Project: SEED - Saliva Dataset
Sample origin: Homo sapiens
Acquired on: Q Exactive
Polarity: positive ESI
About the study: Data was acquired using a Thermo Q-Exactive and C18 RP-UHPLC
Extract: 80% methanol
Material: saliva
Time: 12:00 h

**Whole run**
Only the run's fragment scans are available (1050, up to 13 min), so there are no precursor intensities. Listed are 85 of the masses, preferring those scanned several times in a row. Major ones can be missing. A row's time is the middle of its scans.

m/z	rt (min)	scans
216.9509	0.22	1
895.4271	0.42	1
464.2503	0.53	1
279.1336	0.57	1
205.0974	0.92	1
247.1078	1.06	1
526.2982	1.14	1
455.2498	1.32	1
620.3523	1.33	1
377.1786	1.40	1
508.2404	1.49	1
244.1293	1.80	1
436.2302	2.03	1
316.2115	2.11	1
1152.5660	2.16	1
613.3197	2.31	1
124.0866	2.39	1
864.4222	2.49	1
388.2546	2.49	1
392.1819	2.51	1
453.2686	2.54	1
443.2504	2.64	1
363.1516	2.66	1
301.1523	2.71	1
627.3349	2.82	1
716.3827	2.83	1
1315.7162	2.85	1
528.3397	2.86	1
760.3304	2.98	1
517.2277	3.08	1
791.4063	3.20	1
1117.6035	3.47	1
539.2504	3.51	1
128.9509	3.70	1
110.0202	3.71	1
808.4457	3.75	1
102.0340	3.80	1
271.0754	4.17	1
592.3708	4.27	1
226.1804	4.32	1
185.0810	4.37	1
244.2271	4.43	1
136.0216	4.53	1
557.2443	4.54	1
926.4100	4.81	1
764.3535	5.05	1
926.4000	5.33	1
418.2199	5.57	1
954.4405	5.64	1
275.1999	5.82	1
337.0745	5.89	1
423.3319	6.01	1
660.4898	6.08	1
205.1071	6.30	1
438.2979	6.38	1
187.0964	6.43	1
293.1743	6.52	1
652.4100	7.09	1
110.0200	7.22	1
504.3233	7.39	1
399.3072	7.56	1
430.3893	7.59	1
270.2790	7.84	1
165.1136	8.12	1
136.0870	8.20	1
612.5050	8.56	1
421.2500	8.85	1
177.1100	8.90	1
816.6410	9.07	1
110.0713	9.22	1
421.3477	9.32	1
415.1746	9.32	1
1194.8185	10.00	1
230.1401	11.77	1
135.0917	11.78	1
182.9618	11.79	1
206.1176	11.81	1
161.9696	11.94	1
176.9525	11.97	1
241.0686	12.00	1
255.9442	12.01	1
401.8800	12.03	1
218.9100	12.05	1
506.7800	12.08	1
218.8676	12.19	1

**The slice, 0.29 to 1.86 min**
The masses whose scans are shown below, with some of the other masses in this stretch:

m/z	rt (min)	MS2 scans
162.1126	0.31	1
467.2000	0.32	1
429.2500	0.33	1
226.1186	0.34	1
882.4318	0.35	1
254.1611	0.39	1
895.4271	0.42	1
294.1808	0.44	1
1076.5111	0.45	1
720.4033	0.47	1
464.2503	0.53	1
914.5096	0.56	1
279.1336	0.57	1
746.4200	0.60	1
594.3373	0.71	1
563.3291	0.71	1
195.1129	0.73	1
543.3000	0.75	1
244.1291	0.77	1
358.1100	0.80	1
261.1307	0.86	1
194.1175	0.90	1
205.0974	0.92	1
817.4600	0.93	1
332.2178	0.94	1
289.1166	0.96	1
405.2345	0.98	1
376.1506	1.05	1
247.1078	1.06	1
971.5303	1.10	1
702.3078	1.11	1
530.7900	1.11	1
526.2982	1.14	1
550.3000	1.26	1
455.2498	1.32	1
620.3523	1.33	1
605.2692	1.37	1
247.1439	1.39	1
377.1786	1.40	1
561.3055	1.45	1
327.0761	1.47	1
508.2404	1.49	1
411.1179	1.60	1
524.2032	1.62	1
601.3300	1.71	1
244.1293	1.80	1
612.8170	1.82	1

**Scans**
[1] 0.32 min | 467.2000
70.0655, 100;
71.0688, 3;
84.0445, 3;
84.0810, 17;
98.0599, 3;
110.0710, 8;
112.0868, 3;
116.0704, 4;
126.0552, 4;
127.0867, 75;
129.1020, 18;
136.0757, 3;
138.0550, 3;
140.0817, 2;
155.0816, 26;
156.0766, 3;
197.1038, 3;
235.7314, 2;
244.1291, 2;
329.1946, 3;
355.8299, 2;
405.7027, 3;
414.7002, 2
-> By mass alone: 155.0816 C7H11N2O2+, 127.0867 C6H11N2O+, 110.0710 C5H8N3+, 84.0810 C5H10N+, 70.0655 C4H8N+.

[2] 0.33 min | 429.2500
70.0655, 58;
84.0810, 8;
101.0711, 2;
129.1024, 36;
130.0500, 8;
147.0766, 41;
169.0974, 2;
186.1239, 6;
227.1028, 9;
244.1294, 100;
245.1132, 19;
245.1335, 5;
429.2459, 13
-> Formula candidates: C23H33N4O4+, score 0.11. By mass alone: 147.0766 C5H11N2O3+, 130.0500 C5H8NO3+, 129.1024 C6H13N2O+, 84.0810 C5H10N+, 70.0655 C4H8N+.

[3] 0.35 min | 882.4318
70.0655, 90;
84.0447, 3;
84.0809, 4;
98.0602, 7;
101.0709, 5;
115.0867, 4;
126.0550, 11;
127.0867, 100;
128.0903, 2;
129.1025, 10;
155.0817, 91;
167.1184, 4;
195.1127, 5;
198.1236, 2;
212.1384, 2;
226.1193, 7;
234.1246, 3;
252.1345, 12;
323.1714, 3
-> By mass alone: 155.0817 C7H11N2O2+, 129.1025 C6H13N2O+, 127.0867 C6H11N2O+, 126.0550 C6H8NO2+, 98.0602 C5H8NO+, 70.0655 C4H8N+.

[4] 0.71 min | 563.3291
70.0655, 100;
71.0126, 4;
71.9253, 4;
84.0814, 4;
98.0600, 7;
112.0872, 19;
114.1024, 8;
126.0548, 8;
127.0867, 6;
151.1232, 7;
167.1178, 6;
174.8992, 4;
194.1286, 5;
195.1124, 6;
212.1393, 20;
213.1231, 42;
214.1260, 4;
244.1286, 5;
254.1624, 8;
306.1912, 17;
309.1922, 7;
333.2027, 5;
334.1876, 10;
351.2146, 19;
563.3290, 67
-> Ion formula probably C26H43N8O6+.
Peaks:
563.3290: C26H43N8O6+ (precursor)
351.2146: C16H27N6O3+
334.1876: C16H24N5O3+
309.1922: C15H25N4O3+
306.1912: C14H28NO6+
244.1286: C10H18N3O4+
213.1231: C10H17N2O3+
212.1393: C10H18N3O2+
195.1124: C10H15N2O2+
194.1286: C10H16N3O+
167.1178: C9H15N2O+
151.1232: C9H15N2+
127.0867: C6H11N2O+
126.0548: C6H8NO2+
114.1024: C5H12N3+
112.0872: C5H10N3+
98.0600: C5H8NO+
70.0655: C4H8N+
Ranked candidates for C26H42N8O6 [M+H]+:
0.16 NC(N)=NCCCC(NC(=O)C1CCCN1C(=O)C1CCCN1)C(=O)N1CCCC1C(=O)N1CCCC1C(=O)O
0.84 other

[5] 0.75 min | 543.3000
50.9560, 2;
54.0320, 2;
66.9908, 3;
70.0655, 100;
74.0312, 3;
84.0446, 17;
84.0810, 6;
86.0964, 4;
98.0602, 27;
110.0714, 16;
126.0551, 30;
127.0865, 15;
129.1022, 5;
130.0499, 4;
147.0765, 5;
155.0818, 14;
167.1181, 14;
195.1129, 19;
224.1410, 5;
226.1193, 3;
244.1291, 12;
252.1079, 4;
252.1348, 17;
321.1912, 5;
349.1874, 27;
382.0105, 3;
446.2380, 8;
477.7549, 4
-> Formula candidates: C29H43N4O4S+, score 0.08. By mass alone: 167.1181 C9H15N2O+, 155.0818 C7H11N2O2+, 127.0865 C6H11N2O+, 126.0551 C6H8NO2+, 110.0714 C5H8N3+, 98.0602 C5H8NO+, 84.0810 C5H10N+, 84.0446 C4H6NO+, 70.0655 C4H8N+.

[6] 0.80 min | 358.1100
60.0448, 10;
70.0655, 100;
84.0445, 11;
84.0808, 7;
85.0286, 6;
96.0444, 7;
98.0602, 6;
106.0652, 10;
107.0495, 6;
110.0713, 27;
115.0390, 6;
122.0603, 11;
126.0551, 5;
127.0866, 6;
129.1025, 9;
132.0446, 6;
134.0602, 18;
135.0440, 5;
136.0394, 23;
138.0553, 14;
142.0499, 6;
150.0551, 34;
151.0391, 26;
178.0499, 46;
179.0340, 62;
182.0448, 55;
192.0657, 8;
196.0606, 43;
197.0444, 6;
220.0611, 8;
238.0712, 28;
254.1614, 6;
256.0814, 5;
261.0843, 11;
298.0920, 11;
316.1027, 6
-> By mass alone: 142.0499 C6H8NO3+, 138.0553 C7H8NO2+, 129.1025 C6H13N2O+, 127.0866 C6H11N2O+, 126.0551 C6H8NO2+, 122.0603 C7H8NO+, 115.0390 C5H7O3+, 110.0713 C5H8N3+, 107.0495 C7H7O+, 106.0652 C7H8N+, 98.0602 C5H8NO+, 96.0444 C5H6NO+, 85.0286 C4H5O2+, 84.0808 C5H10N+, 84.0445 C4H6NO+, 70.0655 C4H8N+, 60.0448 C2H6NO+.

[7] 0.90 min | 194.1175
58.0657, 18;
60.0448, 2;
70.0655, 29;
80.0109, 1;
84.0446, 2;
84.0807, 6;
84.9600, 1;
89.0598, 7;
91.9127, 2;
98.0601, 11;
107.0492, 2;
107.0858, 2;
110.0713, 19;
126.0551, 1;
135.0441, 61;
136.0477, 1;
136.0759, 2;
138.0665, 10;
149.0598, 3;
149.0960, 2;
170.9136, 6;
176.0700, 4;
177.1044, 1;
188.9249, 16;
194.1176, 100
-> C11H16NO2+; most likely C11H15NO2 as [M+H]+. No structure assigned.
Peaks:
194.1176: C11H16NO2+ (precursor)
149.0598: C9H9O2+ (loss of C2H7N)
135.0441: C8H7O2+ (loss of C3H9N)
98.0601: C5H8NO+ (loss of C6H8O)
84.0807: C5H10N+
70.0655: C4H8N+
60.0448: C2H6NO+
58.0657: C3H8N+

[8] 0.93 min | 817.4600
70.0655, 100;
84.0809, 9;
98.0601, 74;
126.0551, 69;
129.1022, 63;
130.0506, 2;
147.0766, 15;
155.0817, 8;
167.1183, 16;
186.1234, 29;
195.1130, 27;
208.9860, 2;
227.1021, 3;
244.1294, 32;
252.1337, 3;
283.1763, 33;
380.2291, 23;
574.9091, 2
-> Ion formula probably C38H61N10O10+. Class: Polypeptides.
Peaks:
244.1294: C10H18N3O4+
195.1130: C10H15N2O2+
186.1234: C8H16N3O2+
167.1183: C9H15N2O+
155.0817: C7H11N2O2+
147.0766: C5H11N2O3+
129.1022: C6H13N2O+
126.0551: C6H8NO2+
98.0601: C5H8NO+
84.0809: C5H10N+
70.0655: C4H8N+

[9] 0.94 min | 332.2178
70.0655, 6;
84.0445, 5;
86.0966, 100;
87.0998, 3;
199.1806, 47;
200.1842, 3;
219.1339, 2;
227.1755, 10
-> C15H30N3O5+; most likely C15H29N3O5 as [M+H]+. No structure assigned. Class: Polypeptides.
Peaks:
227.1755: C12H23N2O2+
199.1806: C11H23N2O+
86.0966: C5H12N+
84.0445: C4H6NO+
70.0655: C4H8N+
Ranked candidates for C15H29N3O5 [M+H]+:
0.09 Ile-Ile-Ser, CCC(C)C(N)C(=O)NC(C(=O)NC(CO)C(=O)O)C(C)CC
0.08 Ile-Leu-Ser, CCC(C)C(N)C(=O)NC(CC(C)C)C(=O)NC(CO)C(=O)O
0.07 Leu-Ile-Ser, CCC(C)C(NC(=O)C(N)CC(C)C)C(=O)NC(CO)C(=O)O
0.05 Leu-Leu-Ser, CC(C)CC(N)C(=O)NC(CC(C)C)C(=O)NC(CO)C(=O)O
0.71 other

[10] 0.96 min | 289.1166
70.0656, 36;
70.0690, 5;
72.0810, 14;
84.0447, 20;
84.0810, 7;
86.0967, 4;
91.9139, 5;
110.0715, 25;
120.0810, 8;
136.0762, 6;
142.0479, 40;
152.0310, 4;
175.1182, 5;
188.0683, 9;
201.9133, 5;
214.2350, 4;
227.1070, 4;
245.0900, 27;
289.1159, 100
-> [M+Na]+ of C13H18N2O4; a weak lead is H-Thr-Phe-OH, CC(O)C(N)C(=O)NC(Cc1ccccc1)C(=O)O or something close to it.
Peaks:
289.1159: C13H18N2NaO4+ (precursor)
245.0900: C11H14N2NaO3+ (loss of C2H4O)
188.0683: C9H11NNaO2+
152.0310: C5H7NNaO3+
142.0479: C4H9NNaO3+
136.0762: C8H10NO+
120.0810: C8H10N+
86.0967: C5H12N+
84.0810: C5H10N+
84.0447: C4H6NO+
72.0810: C4H10N+
70.0656: C4H8N+

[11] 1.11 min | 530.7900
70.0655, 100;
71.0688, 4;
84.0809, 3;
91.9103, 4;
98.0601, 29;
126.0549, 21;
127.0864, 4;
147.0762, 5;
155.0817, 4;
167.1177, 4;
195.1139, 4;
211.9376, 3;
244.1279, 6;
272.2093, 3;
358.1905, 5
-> By mass alone: 147.0762 C5H11N2O3+, 126.0549 C6H8NO2+, 98.0601 C5H8NO+, 70.0655 C4H8N+.

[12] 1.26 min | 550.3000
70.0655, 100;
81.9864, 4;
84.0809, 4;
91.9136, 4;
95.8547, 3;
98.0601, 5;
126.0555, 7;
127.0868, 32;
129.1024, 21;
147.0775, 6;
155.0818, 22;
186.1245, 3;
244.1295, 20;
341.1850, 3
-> By mass alone: 155.0818 C7H11N2O2+, 129.1024 C6H13N2O+, 127.0868 C6H11N2O+, 126.0555 C6H8NO2+, 98.0601 C5H8NO+, 70.0655 C4H8N+.

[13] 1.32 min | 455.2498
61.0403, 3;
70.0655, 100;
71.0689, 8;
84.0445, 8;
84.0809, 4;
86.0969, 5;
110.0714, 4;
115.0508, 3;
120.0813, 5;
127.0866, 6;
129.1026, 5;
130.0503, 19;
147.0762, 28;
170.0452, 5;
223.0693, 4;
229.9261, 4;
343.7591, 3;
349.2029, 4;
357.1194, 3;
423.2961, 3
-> Formula candidates: C21H35N4O7+, score 0.11. By mass alone: 147.0762 C5H11N2O3+, 130.0503 C5H8NO3+, 127.0866 C6H11N2O+, 120.0813 C8H10N+, 86.0969 C5H12N+, 84.0445 C4H6NO+, 70.0655 C4H8N+.

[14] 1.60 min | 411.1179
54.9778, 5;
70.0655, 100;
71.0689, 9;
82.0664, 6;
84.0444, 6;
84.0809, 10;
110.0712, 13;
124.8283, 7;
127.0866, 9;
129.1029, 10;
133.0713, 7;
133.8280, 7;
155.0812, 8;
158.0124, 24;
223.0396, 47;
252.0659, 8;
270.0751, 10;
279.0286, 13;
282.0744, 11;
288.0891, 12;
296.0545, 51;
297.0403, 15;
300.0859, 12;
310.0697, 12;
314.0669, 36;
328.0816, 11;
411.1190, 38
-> Mass differences fit C5H7NO3 to 282.0744. By mass alone: 129.1029 C6H13N2O+, 127.0866 C6H11N2O+, 110.0712 C5H8N3+, 84.0809 C5H10N+, 84.0444 C4H6NO+, 70.0655 C4H8N+.

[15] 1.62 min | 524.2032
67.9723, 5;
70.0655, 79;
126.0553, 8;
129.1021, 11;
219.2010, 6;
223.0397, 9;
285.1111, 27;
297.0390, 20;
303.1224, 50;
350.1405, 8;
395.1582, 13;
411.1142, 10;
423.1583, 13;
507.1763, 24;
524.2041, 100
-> Formula candidates: C27H30N3O8+, score 0.71; C22H35N3NaO8S+, score 0.18. Under C27H30N3O8+: peaks explained: 507.1763 C27H27N2O8+, 350.1405 C21H20NO4+, 303.1224 C17H19O5+, 297.0390 C16H9O6+, 129.1021 C6H13N2O+, 126.0553 C6H8NO2+, 70.0655 C4H8N+. Mass differences fit NH3 to 507.1763.

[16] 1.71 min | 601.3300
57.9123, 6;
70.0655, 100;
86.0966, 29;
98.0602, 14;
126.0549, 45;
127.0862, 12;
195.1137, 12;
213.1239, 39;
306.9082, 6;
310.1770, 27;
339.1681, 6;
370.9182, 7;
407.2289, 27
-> By mass alone: 126.0549 C6H8NO2+, 98.0602 C5H8NO+, 86.0966 C5H12N+, 70.0655 C4H8N+.

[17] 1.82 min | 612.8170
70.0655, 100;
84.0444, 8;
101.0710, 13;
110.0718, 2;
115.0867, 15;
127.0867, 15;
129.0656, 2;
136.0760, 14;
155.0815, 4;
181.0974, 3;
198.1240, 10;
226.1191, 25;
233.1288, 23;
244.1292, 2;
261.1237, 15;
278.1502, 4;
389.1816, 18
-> By mass alone: 136.0760 C8H10NO+, 127.0867 C6H11N2O+, 115.0867 C5H11N2O+, 101.0710 C4H9N2O+, 84.0444 C4H6NO+, 70.0655 C4H8N+.

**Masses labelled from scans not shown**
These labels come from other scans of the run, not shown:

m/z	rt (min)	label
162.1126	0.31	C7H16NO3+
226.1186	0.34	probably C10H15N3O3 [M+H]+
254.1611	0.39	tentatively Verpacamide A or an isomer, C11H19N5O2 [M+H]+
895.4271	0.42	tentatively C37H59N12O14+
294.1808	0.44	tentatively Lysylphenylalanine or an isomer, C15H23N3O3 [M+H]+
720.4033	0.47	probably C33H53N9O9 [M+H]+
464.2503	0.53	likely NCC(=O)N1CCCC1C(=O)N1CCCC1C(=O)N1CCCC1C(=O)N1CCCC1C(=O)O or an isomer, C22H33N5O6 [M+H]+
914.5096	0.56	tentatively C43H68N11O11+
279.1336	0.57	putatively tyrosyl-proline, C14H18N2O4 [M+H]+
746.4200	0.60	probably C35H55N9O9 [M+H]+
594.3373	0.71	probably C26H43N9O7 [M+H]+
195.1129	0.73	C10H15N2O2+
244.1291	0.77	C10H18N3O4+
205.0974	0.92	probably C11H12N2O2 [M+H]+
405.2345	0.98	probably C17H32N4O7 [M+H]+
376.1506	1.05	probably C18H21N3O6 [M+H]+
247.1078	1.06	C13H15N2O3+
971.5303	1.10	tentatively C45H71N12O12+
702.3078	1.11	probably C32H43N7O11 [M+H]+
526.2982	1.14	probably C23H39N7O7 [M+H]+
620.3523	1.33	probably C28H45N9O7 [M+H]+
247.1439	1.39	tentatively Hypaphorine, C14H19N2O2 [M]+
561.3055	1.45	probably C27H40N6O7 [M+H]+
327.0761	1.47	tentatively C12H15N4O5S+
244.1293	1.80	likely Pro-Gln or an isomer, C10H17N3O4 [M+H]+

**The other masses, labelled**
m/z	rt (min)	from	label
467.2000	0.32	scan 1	unlabelled
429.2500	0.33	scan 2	unlabelled
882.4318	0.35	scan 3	unlabelled
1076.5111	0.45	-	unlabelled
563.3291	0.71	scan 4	tentatively C26H43N8O6+
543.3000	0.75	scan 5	unlabelled
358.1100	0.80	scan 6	unlabelled
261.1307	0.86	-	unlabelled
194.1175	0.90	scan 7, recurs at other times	probably C11H15NO2 [M+H]+ (perhaps background, or a peak's tail)
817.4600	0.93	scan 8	tentatively C38H61N10O10+
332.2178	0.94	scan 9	probably C15H29N3O5 [M+H]+
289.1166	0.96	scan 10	tentatively H-Thr-Phe-OH or an isomer, C13H18N2O4 [M+Na]+
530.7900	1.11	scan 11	unlabelled
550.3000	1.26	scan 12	unlabelled
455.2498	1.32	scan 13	unlabelled
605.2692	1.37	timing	probably [M+2Na-H]+ of the molecule that gives 561.3055 (C27H40N6O7)
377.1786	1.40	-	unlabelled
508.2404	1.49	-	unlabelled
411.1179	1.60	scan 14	unlabelled
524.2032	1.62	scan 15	unlabelled
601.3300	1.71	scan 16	unlabelled
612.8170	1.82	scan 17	unlabelled

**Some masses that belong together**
- At 1.45 min, 2 masses probably come from one molecule, C27H40N6O7: 561.3055 [M+H]+ and 605.2692 [M+2Na-H]+.